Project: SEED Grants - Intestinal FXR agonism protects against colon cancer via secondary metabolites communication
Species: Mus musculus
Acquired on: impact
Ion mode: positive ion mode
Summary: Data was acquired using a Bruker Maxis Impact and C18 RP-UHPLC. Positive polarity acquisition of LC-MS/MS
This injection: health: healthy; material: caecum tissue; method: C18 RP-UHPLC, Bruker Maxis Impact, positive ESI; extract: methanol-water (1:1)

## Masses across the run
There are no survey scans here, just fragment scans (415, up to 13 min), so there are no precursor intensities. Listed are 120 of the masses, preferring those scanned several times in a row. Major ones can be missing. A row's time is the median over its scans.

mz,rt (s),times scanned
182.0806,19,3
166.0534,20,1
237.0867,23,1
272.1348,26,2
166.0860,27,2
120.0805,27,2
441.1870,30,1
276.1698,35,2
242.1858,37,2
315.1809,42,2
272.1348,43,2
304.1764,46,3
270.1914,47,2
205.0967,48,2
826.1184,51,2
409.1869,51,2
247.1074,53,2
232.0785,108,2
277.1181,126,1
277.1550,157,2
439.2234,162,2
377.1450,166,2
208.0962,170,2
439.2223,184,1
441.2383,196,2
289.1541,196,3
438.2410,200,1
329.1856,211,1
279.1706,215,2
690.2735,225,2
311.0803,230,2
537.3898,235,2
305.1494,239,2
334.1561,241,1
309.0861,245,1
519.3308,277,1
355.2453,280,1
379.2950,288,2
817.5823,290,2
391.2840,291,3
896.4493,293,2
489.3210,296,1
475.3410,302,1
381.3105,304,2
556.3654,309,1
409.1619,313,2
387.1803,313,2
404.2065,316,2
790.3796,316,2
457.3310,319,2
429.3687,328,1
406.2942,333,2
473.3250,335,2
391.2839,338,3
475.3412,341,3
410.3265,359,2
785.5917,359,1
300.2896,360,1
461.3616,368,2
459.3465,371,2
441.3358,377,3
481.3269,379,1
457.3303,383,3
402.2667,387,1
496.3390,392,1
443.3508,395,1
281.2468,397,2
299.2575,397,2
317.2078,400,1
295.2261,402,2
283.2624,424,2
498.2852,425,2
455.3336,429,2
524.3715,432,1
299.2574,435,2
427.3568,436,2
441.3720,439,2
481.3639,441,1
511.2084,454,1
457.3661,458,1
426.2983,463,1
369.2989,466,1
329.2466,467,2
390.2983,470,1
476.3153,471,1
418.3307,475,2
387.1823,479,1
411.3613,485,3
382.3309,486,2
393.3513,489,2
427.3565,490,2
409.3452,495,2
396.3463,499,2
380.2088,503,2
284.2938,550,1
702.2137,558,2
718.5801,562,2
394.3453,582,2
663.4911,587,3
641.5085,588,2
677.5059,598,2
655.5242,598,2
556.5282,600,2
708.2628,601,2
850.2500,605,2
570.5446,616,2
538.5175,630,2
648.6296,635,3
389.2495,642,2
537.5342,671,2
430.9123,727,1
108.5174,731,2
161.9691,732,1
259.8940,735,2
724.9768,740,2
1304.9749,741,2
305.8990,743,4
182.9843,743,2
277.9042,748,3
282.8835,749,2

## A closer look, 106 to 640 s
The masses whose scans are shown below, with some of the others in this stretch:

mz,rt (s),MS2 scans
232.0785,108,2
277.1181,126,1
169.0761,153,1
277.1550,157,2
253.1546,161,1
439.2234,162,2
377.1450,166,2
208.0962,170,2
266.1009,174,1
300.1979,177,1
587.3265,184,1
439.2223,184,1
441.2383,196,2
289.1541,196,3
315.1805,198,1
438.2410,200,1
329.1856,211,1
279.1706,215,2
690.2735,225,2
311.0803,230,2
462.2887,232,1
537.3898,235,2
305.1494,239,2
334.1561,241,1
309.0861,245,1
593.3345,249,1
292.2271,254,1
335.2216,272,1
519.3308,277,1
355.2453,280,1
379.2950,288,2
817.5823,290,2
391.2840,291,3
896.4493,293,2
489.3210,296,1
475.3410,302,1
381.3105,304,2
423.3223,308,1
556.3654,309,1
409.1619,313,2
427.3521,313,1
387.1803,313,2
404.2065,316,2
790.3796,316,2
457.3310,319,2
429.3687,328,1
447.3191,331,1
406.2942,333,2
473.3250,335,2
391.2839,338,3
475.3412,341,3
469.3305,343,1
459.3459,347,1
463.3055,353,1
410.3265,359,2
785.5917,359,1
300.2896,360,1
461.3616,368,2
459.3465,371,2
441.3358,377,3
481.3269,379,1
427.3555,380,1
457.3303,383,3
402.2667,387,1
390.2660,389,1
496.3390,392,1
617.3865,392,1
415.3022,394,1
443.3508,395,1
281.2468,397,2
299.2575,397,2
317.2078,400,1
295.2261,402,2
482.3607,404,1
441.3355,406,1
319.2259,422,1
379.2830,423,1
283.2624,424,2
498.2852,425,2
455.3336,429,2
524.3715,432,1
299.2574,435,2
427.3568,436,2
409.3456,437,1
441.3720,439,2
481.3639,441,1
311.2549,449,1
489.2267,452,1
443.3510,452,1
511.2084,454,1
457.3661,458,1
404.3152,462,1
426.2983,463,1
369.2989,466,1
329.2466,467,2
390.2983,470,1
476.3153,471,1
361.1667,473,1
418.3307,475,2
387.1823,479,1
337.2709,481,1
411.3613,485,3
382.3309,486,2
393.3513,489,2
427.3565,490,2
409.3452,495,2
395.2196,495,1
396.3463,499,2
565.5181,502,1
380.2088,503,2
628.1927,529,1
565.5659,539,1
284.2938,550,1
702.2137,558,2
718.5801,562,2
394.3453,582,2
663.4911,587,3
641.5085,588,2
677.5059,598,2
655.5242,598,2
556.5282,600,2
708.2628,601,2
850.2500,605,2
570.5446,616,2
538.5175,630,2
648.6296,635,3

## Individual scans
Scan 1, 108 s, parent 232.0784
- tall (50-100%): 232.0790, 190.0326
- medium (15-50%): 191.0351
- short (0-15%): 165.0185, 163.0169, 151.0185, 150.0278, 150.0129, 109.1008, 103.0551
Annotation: Best ion formula, uncertain: C13H14NOS+.

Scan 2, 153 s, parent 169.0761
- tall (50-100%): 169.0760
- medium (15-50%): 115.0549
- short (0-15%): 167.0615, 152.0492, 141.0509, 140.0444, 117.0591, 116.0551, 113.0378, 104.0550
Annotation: The ion is C11H9N2+. A better scan would help confirm this.

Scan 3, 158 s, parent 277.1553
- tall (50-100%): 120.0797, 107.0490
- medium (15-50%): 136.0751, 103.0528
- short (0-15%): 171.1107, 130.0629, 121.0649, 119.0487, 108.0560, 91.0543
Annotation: Tentatively Cyclo(Tyr-Leu), CC(C)CC1NC(=O)C(Cc2ccc(O)cc2)NC1=O or a related isomer (C15H20N2O3, [M+H]+). Likely class: Carboxylic acids and derivatives.
Peak formulas, by exact mass:
- 91.0543 C7H7+
- 107.0490 C7H7O+
- 108.0560 C7H8O+•
- 119.0487 C8H7O+
- 120.0797 C8H10N+
- 121.0649 C8H9O+
- 136.0751 C8H10NO+
Possible structures for C15H20N2O3 [M+H]+ (probability):
- Cyclo(Tyr-Leu), CC(C)CC1NC(=O)C(Cc2ccc(O)cc2)NC1=O 0.46
- CCC(C)C1NC(=O)C(Cc2ccc(O)cc2)NC1=O 0.09
- something else 0.45

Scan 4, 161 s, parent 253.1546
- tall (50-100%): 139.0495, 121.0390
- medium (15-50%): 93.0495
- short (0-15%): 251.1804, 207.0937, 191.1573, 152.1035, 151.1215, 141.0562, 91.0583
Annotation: Formula candidates: C13H21N2O3+ 0.31. Low-mass fragments fit 139.0495 C6H7N2O2+.

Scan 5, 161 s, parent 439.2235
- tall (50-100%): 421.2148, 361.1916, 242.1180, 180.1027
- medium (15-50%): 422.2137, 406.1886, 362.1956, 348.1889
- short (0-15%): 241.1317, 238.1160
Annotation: Not annotated.

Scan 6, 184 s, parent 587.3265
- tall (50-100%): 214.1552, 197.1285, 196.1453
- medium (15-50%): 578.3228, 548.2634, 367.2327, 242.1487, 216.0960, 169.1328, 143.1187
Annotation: Low-mass fragments fit 169.1328 C9H17N2O+.

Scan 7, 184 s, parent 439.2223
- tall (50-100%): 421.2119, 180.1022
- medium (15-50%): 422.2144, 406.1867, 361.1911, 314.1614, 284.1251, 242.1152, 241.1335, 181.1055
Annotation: Best ion formula, uncertain: C25H31N2O5+.
Peak formulas, by exact mass:
- 180.1022 C10H14NO2+
- 241.1335 C15H17N2O+
- 242.1152 C12H18O5+•
- 314.1614 C18H22N2O3+•
- 361.1911 C23H25N2O2+ loss of C2H6O3
- 406.1867 C24H26N2O4+•
- 421.2119 C25H29N2O4+ loss of H2O

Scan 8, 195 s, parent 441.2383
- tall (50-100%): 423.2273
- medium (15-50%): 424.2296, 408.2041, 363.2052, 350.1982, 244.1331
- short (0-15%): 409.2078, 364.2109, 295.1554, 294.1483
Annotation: C25H33N2O5+; most likely C25H32N2O5 as [M+H]+. No structure assigned.
Peak formulas, by exact mass:
- 244.1331 C15H18NO2+
- 294.1483 C19H20NO2+
- 295.1554 C19H21NO2+•
- 350.1982 C22H26N2O2+•
- 363.2052 C23H27N2O2+ loss of C2H6O3
- 408.2041 C24H28N2O4+•
- 423.2273 C25H31N2O4+ loss of H2O
Possible structures for C25H32N2O5 [M+H]+ (probability):
- Ifetroban, CCCCCNC(=O)c1coc(C2C3CCC(O3)C2Cc2ccccc2CCC(=O)O)n1 0.16
- COc1ccc2c3c1OCC(C)N3C1CC(O)C3(CCOC(C)=O)C=CCN4CCC21C43 0.05
- something else 0.79

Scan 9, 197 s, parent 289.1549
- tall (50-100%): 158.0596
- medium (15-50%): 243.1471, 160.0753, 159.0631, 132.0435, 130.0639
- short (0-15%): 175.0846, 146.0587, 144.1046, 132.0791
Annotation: C16H21N2O3+; most likely C16H20N2O3 as [M+H]+. No structure assigned. A better scan would help confirm this.
Peak formulas, by exact mass:
- 130.0639 C9H8N+
- 132.0435 C8H6NO+
- 146.0587 C9H8NO+
- 158.0596 C10H8NO+
- 160.0753 C10H10NO+

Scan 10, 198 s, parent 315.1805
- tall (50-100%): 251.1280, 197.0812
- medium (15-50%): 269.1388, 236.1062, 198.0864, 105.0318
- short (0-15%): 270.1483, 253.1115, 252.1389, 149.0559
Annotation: [M+H]+ of C17H22N4O2: Resiquimod, CCOCc1nc2c(=N)[nH]c3ccccc3c2n1CC(C)(C)O. Likely class: Quinolines and derivatives.
Peak formulas, by exact mass:
- 105.0318 C5H3N3+•
- 197.0812 C11H9N4+
- 236.1062 C16H14NO+
- 251.1280 C15H15N4+
- 269.1388 C15H17N4O+ loss of C2H6O
Possible structures for C17H22N4O2 [M+H]+ (probability):
- Resiquimod, CCOCc1nc2c(=N)[nH]c3ccccc3c2n1CC(C)(C)O 1.00
- something else 0.00

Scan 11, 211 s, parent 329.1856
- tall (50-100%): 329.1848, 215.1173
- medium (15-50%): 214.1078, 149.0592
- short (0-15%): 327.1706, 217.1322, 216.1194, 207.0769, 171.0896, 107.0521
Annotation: C19H25N2O3+; most likely C19H24N2O3 as [M+H]+. No structure assigned.
Peak formulas, by exact mass:
- 149.0592 C9H9O2+
- 215.1173 C13H15N2O+
- 217.1322 C13H17N2O+
- 329.1848 precursor

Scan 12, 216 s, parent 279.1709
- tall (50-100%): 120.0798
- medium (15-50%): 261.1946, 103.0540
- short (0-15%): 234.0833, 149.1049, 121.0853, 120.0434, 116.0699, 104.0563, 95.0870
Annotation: C15H23N2O3+; most likely C15H22N2O3 as [M+H]+. No structure assigned. A better scan would help confirm this.
Peak formulas, by exact mass:
- 103.0540 C8H7+
- 116.0699 C5H10NO2+
- 120.0434 C7H6NO+
- 120.0798 C8H10N+

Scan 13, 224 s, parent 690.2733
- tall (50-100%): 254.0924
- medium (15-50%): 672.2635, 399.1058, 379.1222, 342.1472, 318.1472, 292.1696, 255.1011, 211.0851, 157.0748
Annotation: Formula only (level 4): C37H33F2N9O3, [M+H]+.
Peak formulas, by exact mass:
- 157.0748 C10H9N2+
- 672.2635 C37H32F2N9O2+ loss of H2O

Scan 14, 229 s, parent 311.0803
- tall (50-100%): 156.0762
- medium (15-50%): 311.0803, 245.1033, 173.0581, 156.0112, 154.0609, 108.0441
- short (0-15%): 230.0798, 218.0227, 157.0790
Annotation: [M+H]+ of C12H14N4O4S, probably Sulfadimethoxine, COc1cc(NS(=O)(=O)c2ccc(N)cc2)nc(OC)n1. Likely class: Benzene and substituted derivatives.
Peak formulas, by exact mass:
- 108.0441 C6H6NO+
- 154.0609 C6H8N3O2+ (*Nc1cc(OC)nc(OC)n1)
- 156.0112 C6H6NO2S+ (*S(=O)(=O)c1ccc(N)cc1)
- 156.0762 C6H10N3O2+ (*Nc1cc(OC)nc(OC)n1)
- 173.0581 C9H7N3O+•
- 218.0227 C6H8N3O4S+ (*S(=O)(=O)Nc1cc(OC)nc(OC)n1)
- 245.1033 C12H13N4O2+ loss of H2O2S
- 311.0803 precursor
Possible structures for C12H14N4O4S [M+H]+ (probability):
- Sulfadimethoxine, COc1cc(NS(=O)(=O)c2ccc(N)cc2)nc(OC)n1 0.78
- sulphamoprine, COc1cc(OC)nc(NS(=O)(=O)c2ccc(N)cc2)n1 0.09
- Sulfadoxine, COc1ncnc(NS(=O)(=O)c2ccc(N)cc2)c1OC 0.05
- something else 0.08

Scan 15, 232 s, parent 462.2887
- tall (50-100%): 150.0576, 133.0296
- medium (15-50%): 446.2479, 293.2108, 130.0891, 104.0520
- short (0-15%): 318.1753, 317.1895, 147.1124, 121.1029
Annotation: Best ion formula, uncertain: C23H44NO6S+. A better scan would help confirm this.

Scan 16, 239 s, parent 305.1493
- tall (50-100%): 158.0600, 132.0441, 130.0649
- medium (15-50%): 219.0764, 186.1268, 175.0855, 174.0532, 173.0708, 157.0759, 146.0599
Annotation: C16H21N2O4+; most likely C16H20N2O4 as [M+H]+. No structure assigned.
Peak formulas, by exact mass:
- 130.0649 C9H8N+
- 132.0441 C8H6NO+
- 146.0599 C9H8NO+
- 157.0759 C10H9N2+
- 158.0600 C10H8NO+
- 173.0708 C10H9N2O+
- 175.0855 C10H11N2O+
- 186.1268 C13H16N+
- 219.0764 C11H11N2O3+ loss of C5H10O

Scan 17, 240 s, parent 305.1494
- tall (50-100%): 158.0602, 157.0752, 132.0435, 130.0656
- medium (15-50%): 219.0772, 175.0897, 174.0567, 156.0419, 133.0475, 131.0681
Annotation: C16H21N2O4+; most likely C16H20N2O4 as [M+H]+. No structure assigned.
Peak formulas, by exact mass:
- 130.0656 C9H8N+
- 132.0435 C8H6NO+
- 156.0419 C7H8O4+•
- 157.0752 C10H9N2+
- 158.0602 C10H8NO+

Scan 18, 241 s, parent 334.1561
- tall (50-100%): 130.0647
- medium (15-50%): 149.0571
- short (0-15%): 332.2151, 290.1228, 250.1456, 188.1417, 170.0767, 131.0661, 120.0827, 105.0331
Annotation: C20H20N3O2+; most likely C20H19N3O2 as [M+H]+. No structure assigned. A better scan would help confirm this.
Peak formulas, by exact mass:
- 105.0331 C7H5O+
- 130.0647 C9H8N+
- 149.0571 C7H7N3O+•

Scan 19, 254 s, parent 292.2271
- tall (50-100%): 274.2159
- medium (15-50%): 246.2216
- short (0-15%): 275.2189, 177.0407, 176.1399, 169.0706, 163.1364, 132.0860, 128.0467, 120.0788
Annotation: Formula candidates: C18H30NO2+ 0.74. The first would be C18H29NO2 as [M+H]+. If C18H30NO2+: assigned ions: 274.2159 C18H28NO+, 246.2216 C17H28N+. Neutral losses: H2O to 274.2159, CH2O2 to 246.2216.

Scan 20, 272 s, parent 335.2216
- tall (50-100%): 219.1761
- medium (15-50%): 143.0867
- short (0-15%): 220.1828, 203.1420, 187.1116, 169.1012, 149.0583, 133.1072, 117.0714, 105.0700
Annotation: Best ion formula, uncertain: C20H31O4+.

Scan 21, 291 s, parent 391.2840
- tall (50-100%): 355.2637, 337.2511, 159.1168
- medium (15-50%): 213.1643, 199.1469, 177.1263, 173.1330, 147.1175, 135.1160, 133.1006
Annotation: C24H39O4+; most likely C24H38O4 as [M+H]+. No structure assigned. Likely class: Steroids and steroid derivatives.
Peak formulas, by exact mass:
- 133.1006 C10H13+
- 135.1160 C10H15+
- 159.1168 C12H15+
- 177.1263 C12H17O+
- 199.1469 C15H19+
- 337.2511 C24H33O+ loss of 3 H2O
Possible structures (probability):
- CC(CCC(=O)O)C1CCC2C3CC(=O)C4CC(O)CCC4(C)C3CCC12C as [M+H]+ 0.16
- 3beta,7beta-Dihydroxychol-5-en-24-oic Acid, CC(CCC(=O)O)C1CCC2C3C(O)C=C4CC(O)CCC4(C)C3CCC12C as [M+H]+ 0.06
- Muricholic acid, CC(CCC(=O)O)C1CCC2C3C(O)C(O)C4CC(O)CCC4(C)C3CCC12C as [M+H-H2O]+ 0.04
- 12alpha-hydroxy-3-oxo-5beta-cholan-24-oate, CC(CCC(=O)O)C1CCC2C3CCC4CC(=O)CCC4(C)C3CC(O)C12C as [M+H]+ 0.04
- something else 0.70

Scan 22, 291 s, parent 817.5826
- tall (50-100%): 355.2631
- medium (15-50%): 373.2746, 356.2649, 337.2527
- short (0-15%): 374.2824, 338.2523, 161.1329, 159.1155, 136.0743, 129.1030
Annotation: The ion is C48H81O10+. A better scan would help confirm this.
Peak formulas, by exact mass:
- 159.1155 C12H15+
- 161.1329 C12H17+
- 337.2527 C24H33O+
- 355.2631 C24H35O2+

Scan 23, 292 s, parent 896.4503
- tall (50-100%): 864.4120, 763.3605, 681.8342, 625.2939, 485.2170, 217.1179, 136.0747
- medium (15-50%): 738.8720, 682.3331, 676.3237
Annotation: Unknown.

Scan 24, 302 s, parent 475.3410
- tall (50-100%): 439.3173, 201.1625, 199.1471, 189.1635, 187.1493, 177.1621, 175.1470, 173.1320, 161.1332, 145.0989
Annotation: The ion is C29H47O5+.
Peak formulas, by exact mass:
- 173.1320 C13H17+
- 175.1470 C13H19+
- 189.1635 C14H21+
- 199.1471 C15H19+
- 201.1625 C15H21+

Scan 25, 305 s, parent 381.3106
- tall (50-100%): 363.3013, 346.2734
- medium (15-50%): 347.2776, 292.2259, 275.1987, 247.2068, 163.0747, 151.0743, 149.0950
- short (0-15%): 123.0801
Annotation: Best ion formula, uncertain: C22H41N2O3+.
Peak formulas, by exact mass:
- 123.0801 C8H11O+
- 149.0950 C10H13O+
- 151.0743 C9H11O2+
- 163.0747 C10H11O2+
- 292.2259 C18H30NO2+ loss of C4H11NO
- 346.2734 C22H36NO2+ loss of H2O + NH3

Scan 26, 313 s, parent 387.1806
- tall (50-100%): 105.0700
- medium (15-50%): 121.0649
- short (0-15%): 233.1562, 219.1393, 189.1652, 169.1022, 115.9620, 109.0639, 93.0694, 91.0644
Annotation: [M+H]+ of C22H26O6; best candidate, uncertain: Cc1ccc(C2OC3COC(c4ccc(C)cc4)OC3C(C(O)CO)O2)cc1.
Peak formulas, by exact mass:
- 93.0694 C7H9+
- 105.0700 C8H9+
- 109.0639 C7H9O+
- 121.0649 C8H9O+
Possible structures for C22H26O6 [M+H]+ (probability):
- Cc1ccc(C2OC3COC(c4ccc(C)cc4)OC3C(C(O)CO)O2)cc1 0.54
- something else 0.46

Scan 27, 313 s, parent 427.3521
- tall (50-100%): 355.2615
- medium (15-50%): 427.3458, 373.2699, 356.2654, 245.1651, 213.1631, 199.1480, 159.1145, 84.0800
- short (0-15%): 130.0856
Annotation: The ion is C24H47N2O4+. A better scan would help confirm this.

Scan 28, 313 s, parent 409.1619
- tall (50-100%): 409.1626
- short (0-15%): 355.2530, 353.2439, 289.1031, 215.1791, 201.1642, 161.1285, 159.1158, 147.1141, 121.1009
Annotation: Comes out with scan 26, and the two masses fit one molecule, C22H26O6, as [M+H]+ there and [M+Na]+ here. That would make the ion C22H26NaO6+.

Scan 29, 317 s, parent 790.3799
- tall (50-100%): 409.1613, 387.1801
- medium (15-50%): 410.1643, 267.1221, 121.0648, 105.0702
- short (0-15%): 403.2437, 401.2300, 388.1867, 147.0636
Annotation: Appears at about the same time as scan 26, and together they fit one molecule, C22H26O6, as [M+H]+ there and [2M+NH4]+ here. The ion is then C44H56NO12+.
Peak formulas, by exact mass:
- 105.0702 C8H9+
- 121.0648 C8H9O+
- 267.1221 C14H19O5+
- 387.1801 C22H27O6+
- 401.2300 C24H33O5+

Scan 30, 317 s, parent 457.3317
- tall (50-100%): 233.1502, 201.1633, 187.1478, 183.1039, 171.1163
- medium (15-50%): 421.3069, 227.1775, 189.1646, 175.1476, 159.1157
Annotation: The ion is C29H45O4+.

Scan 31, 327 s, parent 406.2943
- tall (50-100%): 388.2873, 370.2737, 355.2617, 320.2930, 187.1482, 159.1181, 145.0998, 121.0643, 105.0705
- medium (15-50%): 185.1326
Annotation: The ion is C24H40NO4+.

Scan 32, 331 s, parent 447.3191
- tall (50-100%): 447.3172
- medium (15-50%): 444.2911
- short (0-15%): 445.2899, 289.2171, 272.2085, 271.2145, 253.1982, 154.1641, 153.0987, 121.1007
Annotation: Low-mass fragments fit 121.1007 C9H13+.

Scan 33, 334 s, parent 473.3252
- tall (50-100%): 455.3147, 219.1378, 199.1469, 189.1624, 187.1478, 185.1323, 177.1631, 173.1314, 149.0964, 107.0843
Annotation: C29H45O5+; most likely C29H44O5 as [M+H]+. No structure assigned.
Peak formulas, by exact mass:
- 107.0843 C8H11+
- 149.0964 C10H13O+
- 173.1314 C13H17+
- 177.1631 C13H21+
- 185.1323 C14H17+
- 187.1478 C14H19+
- 189.1624 C14H21+
- 199.1469 C15H19+
- 219.1378 C14H19O2+
- 455.3147 C29H43O4+ loss of H2O

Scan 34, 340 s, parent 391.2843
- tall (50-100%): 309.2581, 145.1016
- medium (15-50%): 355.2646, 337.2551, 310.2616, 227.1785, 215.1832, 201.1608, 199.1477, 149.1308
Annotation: The ion is C24H39O4+. A better scan would help confirm this.

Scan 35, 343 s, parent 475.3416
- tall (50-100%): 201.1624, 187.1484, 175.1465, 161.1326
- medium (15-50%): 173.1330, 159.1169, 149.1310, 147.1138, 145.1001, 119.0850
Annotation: C29H47O5+; most likely C29H46O5 as [M+H]+. No structure assigned. Likely class: Prenol lipids.
Peak formulas, by exact mass:
- 119.0850 C9H11+
- 145.1001 C11H13+
- 159.1169 C12H15+
- 161.1326 C12H17+
- 187.1484 C14H19+
- 201.1624 C15H21+

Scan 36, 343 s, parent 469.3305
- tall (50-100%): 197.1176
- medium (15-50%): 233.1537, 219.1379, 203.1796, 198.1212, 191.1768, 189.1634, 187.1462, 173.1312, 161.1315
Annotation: The ion is C30H45O4+.
Peak formulas, by exact mass:
- 161.1315 C12H17+
- 173.1312 C13H17+
- 189.1634 C14H21+
- 197.1176 C11H17O3+
- 203.1796 C15H23+
- 219.1379 C14H19O2+
- 233.1537 C15H21O2+

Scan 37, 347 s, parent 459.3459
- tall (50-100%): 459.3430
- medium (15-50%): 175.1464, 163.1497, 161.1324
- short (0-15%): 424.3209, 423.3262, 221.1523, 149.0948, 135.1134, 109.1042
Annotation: The ion is C29H47O4+.

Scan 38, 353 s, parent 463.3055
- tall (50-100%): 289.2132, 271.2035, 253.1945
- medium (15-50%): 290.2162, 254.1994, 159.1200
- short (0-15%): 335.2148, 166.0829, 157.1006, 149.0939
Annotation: Best ion formula, uncertain: C27H43O6+. Much of the strong signal is not assigned to this ion.

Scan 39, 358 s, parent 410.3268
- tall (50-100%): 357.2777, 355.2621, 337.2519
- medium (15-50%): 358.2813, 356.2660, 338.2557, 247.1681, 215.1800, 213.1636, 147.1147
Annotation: Deoxycholic acid, CC(CCC(=O)O)C1CCC2C3CCC4CC(O)CCC4(C)C3CC(O)C12C or a close isomer (C24H40O4, [M+NH4]+).

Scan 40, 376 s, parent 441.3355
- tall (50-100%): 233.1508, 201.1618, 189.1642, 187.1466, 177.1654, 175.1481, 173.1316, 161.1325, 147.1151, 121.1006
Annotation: The ion is C29H45O3+.
Peak formulas, by exact mass:
- 121.1006 C9H13+
- 161.1325 C12H17+
- 173.1316 C13H17+
- 175.1481 C13H19+
- 187.1466 C14H19+
- 189.1642 C14H21+

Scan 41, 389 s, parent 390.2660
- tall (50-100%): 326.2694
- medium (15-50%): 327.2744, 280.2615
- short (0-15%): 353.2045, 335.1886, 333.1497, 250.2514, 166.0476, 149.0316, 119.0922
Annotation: C20H40NO4S+; most likely C20H39NO4S as [M+H]+. No structure assigned. Likely class: Carboxylic acids and derivatives.
Peak formulas, by exact mass:
- 250.2514 C17H32N+
- 280.2615 C18H34NO+
- 326.2694 C19H36NO3+ loss of CH4OS

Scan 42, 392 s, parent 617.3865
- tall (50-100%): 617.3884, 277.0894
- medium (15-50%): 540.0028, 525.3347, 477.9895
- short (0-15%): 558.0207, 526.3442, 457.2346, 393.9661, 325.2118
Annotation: No confident match or formula.

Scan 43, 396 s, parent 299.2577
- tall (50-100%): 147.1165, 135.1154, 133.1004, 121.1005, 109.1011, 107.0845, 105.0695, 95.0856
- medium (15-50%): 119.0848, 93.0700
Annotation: Tentatively the lipid FA 18:1;O (C18H34O3, [M+H]+).
Peak formulas, by exact mass:
- 93.0700 C7H9+
- 95.0856 C7H11+
- 105.0695 C8H9+
- 107.0845 C8H11+
- 109.1011 C8H13+
- 119.0848 C9H11+
- 121.1005 C9H13+
- 133.1004 C10H13+
- 135.1154 C10H15+
- 147.1165 C11H15+

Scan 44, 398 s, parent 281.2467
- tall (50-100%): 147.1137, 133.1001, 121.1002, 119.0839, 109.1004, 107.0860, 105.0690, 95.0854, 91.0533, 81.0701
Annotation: Elutes with scan 43, and together they fit one molecule, C18H34O3, as [M+H]+ there and [M+H-H2O]+ here. That would make the ion C18H33O2+.
Peak formulas, by exact mass:
- 81.0701 C6H9+
- 91.0533 C7H7+
- 95.0854 C7H11+
- 105.0690 C8H9+
- 107.0860 C8H11+
- 109.1004 C8H13+
- 121.1002 C9H13+
- 133.1001 C10H13+

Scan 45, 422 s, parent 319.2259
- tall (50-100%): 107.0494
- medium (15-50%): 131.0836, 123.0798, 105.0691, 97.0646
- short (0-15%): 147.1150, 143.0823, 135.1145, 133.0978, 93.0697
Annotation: The ion is C20H31O3+.
Peak formulas, by exact mass:
- 93.0697 C7H9+
- 97.0646 C6H9O+
- 105.0691 C8H9+
- 107.0494 C7H7O+
- 123.0798 C8H11O+

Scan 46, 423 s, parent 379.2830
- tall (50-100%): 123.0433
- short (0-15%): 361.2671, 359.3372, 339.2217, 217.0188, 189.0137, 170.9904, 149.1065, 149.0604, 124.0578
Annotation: The ion is C23H39O4+.
Peak formulas, by exact mass:
- 123.0433 C7H7O2+

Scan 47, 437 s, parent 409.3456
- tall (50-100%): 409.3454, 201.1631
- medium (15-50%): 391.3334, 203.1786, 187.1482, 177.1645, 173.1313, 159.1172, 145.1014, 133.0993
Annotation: The ion is C29H45O+.
Peak formulas, by exact mass:
- 145.1014 C11H13+
- 159.1172 C12H15+
- 173.1313 C13H17+
- 187.1482 C14H19+
- 201.1631 C15H21+
- 203.1786 C15H23+
- 391.3334 C29H43+ loss of H2O
- 409.3454 precursor

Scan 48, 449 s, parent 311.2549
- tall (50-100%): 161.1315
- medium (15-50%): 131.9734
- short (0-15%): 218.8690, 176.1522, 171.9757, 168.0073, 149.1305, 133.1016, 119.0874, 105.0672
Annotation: No annotation.

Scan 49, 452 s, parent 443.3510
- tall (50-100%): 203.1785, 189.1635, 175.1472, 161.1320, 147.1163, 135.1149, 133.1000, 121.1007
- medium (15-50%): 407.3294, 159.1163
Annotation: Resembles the [M+H]+ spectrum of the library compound (C=C(C)C1CCC2(C(=O)O)CCC3(C)C(CCC4C5(C)CCC(=O)C(C)(C)C5C(O)CC43C)C12, m/z 471.3469); the precursor differs by -CO. Likely C29H46O3, observed as [M+H]+. The link is tentative.
Peak formulas, by exact mass:
- 121.1007 C9H13+
- 133.1000 C10H13+
- 147.1163 C11H15+
- 159.1163 C12H15+
- 161.1320 C12H17+
- 175.1472 C13H19+
- 189.1635 C14H21+
- 203.1785 C15H23+
- 407.3294 C29H43O+ loss of 2 H2O

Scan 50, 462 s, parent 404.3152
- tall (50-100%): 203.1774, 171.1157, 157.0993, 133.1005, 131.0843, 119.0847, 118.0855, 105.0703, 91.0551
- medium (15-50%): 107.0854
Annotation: C25H42NO3+; most likely C25H41NO3 as [M+H]+. No structure assigned. Likely class: Carboxylic acids and derivatives.
Peak formulas, by exact mass:
- 105.0703 C8H9+
- 107.0854 C8H11+
- 118.0855 C5H12NO2+
- 119.0847 C9H11+
- 131.0843 C10H11+
- 133.1005 C10H13+
- 171.1157 C13H15+

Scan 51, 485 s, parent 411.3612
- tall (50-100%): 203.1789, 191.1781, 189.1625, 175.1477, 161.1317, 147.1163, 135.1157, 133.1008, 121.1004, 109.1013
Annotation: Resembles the [M+H]+ spectrum of Soyaspongenol C (CC1(C)C=CC2(C)CCC3(C)C(=CCC4C5(C)CCC(O)C(C)(CO)C5CCC43C)C2C1, m/z 441.3727); the precursor differs by -CH2O. Ion C29H47O+, neutral C29H46O. The scaffold is a hypothesis.
Peak formulas, by exact mass:
- 109.1013 C8H13+
- 121.1004 C9H13+
- 133.1008 C10H13+
- 135.1157 C10H15+
- 147.1163 C11H15+
- 161.1317 C12H17+
- 175.1477 C13H19+
- 189.1625 C14H21+
- 191.1781 C14H23+
- 203.1789 C15H23+

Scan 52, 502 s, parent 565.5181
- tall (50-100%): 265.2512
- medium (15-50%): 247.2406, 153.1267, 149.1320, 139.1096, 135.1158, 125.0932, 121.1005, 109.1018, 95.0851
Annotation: The ion is C36H69O4+. Likely class: Fatty Acyls.
Peak formulas, by exact mass:
- 95.0851 C7H11+
- 109.1018 C8H13+
- 121.1005 C9H13+
- 135.1158 C10H15+
- 149.1320 C11H17+
- 153.1267 C10H17O+
- 247.2406 C18H31+
- 265.2512 C18H33O+

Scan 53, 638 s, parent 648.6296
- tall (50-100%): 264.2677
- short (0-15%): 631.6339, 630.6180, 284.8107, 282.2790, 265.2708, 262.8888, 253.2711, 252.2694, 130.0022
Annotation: Cer 18:1;O2/24:1, C42H81NO3, [M+H]+; ceramide by its class-specific fragments.
Peak formulas, by exact mass:
- 264.2677 C18H34N+
- 282.2790 C18H36NO+
- 630.6180 C42H80NO2+ loss of H2O

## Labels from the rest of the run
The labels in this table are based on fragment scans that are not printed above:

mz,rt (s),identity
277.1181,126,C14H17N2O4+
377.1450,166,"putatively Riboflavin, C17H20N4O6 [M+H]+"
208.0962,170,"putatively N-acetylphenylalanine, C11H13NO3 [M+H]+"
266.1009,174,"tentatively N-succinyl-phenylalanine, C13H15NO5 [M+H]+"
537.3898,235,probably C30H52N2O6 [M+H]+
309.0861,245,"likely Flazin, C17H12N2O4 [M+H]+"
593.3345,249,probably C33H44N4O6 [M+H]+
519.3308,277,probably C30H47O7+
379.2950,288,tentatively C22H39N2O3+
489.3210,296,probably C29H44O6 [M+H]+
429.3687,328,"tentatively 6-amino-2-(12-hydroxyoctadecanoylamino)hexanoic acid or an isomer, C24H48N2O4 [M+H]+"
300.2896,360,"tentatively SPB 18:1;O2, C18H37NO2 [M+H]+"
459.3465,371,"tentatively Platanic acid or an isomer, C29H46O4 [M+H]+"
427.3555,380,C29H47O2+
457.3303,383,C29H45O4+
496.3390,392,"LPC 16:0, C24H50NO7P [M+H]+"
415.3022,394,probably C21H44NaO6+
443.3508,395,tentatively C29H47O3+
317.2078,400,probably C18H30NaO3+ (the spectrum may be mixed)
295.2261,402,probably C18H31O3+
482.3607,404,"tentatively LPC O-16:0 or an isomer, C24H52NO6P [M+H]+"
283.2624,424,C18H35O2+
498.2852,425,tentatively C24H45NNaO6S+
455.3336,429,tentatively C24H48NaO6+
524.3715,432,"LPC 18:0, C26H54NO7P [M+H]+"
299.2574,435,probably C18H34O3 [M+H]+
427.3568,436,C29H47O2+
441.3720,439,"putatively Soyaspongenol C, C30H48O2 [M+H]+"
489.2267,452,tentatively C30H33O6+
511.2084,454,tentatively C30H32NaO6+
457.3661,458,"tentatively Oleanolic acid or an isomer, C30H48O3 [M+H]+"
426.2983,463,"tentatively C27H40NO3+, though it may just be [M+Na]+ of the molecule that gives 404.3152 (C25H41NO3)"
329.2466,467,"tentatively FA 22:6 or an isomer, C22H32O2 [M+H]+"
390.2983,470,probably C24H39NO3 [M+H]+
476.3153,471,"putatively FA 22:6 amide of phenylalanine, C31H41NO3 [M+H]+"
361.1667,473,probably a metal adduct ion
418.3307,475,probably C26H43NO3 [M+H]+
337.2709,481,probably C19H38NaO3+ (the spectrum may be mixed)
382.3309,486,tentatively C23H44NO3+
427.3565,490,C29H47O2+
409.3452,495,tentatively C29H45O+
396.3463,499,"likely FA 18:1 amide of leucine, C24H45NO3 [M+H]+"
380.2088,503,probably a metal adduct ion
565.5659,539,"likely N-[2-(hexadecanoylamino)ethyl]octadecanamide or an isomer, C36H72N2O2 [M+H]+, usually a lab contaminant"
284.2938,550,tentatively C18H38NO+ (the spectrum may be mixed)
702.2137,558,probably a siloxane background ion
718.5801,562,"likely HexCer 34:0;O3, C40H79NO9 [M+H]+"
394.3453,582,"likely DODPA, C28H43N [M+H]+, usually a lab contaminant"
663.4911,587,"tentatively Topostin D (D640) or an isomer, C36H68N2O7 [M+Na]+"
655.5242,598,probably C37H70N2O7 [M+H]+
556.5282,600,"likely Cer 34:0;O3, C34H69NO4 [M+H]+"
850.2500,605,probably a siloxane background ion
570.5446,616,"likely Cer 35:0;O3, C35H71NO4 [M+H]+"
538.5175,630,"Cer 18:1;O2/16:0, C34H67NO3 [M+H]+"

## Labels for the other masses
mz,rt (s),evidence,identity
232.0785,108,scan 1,tentatively C13H14NOS+
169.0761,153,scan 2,probably C11H9N2+
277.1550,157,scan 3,"tentatively Cyclo(Tyr-Leu) or an isomer, C15H20N2O3 [M+H]+"
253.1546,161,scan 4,no label
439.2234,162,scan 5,no label
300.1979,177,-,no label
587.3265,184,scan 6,no label
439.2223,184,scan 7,tentatively C25H31N2O5+
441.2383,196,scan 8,probably C25H32N2O5 [M+H]+
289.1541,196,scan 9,probably C16H20N2O3 [M+H]+
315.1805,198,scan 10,"Resiquimod, C17H22N4O2 [M+H]+"
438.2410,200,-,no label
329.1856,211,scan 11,probably C19H24N2O3 [M+H]+
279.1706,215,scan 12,probably C15H22N2O3 [M+H]+
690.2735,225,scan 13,probably C37H33F2N9O3 [M+H]+
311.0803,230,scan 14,"likely Sulfadimethoxine, C12H14N4O4S [M+H]+, often an added standard"
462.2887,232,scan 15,tentatively C23H44NO6S+
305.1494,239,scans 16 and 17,probably C16H20N2O4 [M+H]+
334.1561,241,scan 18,probably C20H19N3O2 [M+H]+
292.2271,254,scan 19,no label
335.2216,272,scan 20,tentatively C20H31O4+
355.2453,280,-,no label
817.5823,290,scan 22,probably C48H81O10+
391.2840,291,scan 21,probably C24H38O4 [M+H]+
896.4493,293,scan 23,no label
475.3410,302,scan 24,C29H47O5+
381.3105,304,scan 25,tentatively C22H41N2O3+
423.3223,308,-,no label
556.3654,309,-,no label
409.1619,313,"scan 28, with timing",probably [M+Na]+ of the molecule that gives 387.1803 (C22H26O6)
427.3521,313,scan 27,probably C24H47N2O4+
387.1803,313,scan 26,"tentatively Cc1ccc(C2OC3COC(c4ccc(C)cc4)OC3C(C(O)CO)O2)cc1, C22H26O6 [M+H]+"
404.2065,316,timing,probably [M+NH4]+ of the molecule that gives 387.1803 (C22H26O6)
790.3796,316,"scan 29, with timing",probably [2M+NH4]+ of the molecule that gives 387.1803 (C22H26O6)
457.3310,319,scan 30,probably C29H45O4+
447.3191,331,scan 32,no label
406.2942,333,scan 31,probably C24H40NO4+
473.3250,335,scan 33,probably C29H44O5 [M+H]+
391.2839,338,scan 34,probably C24H39O4+
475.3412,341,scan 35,probably C29H46O5 [M+H]+
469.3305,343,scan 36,C30H45O4+
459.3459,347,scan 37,probably C29H47O4+
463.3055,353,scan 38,tentatively C27H43O6+ (the spectrum may be mixed)
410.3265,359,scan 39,"likely Deoxycholic acid or an isomer, C24H40O4 [M+NH4]+"
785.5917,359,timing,probably [2M+H]+ of the molecule that gives 410.3265 (likely Deoxycholic acid or an isomer)
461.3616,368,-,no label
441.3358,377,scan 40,C29H45O3+
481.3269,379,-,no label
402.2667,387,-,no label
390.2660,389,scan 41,probably C20H39NO4S [M+H]+
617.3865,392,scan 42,no label
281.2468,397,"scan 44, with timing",probably [M+H-H2O]+ of the molecule that gives 299.2575 (tentatively FA 18:1;O)
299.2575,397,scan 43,"tentatively FA 18:1;O, C18H34O3 [M+H]+"
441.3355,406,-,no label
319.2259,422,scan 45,C20H31O3+
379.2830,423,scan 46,C23H39O4+
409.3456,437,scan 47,C29H45O+
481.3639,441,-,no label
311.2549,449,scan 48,no label
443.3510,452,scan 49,probably C29H46O3 [M+H]+
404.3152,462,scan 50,probably C25H41NO3 [M+H]+
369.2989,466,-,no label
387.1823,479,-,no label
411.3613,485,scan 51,probably C29H46O [M+H]+
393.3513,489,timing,probably [M+H-H2O]+ of the molecule that gives 411.3613 (C29H46O)
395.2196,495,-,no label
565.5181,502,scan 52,C36H69O4+
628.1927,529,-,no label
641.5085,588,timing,probably [M+H]+ of the molecule that gives 663.4911 (tentatively Topostin D (D640) or an isomer)
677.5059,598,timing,probably [M+Na]+ of the molecule that gives 655.5242 (C37H70N2O7)
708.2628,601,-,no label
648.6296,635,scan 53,"Cer 18:1;O2/24:1, C42H81NO3 [M+H]+"

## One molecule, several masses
- At 313 s, 4 masses probably come from one molecule, tentatively Cc1ccc(C2OC3COC(c4ccc(C)cc4)OC3C(C(O)CO)O2)cc1 (C22H26O6): 387.1803 [M+H]+, 409.1619 [M+Na]+, 404.2065 [M+NH4]+ and 790.3796 [2M+NH4]+.
- At 359 s, 2 masses probably come from one molecule, likely Deoxycholic acid or an isomer (C24H40O4): 410.3265 [M+NH4]+ and 785.5917 [2M+H]+.
- At 397 s, 2 masses probably come from one molecule, tentatively FA 18:1;O (C18H34O3): 299.2575 [M+H]+ and 281.2468 [M+H-H2O]+.
- At 485 s, 2 masses probably come from one molecule, C29H46O: 411.3613 [M+H]+ and 393.3513 [M+H-H2O]+.
- At 587 s, 2 masses probably come from one molecule, tentatively Topostin D (D640) or an isomer (C36H68N2O7): 663.4911 [M+Na]+ and 641.5085 [M+H]+.
- At 598 s, 2 masses probably come from one molecule, C37H70N2O7: 655.5242 [M+H]+ and 677.5059 [M+Na]+.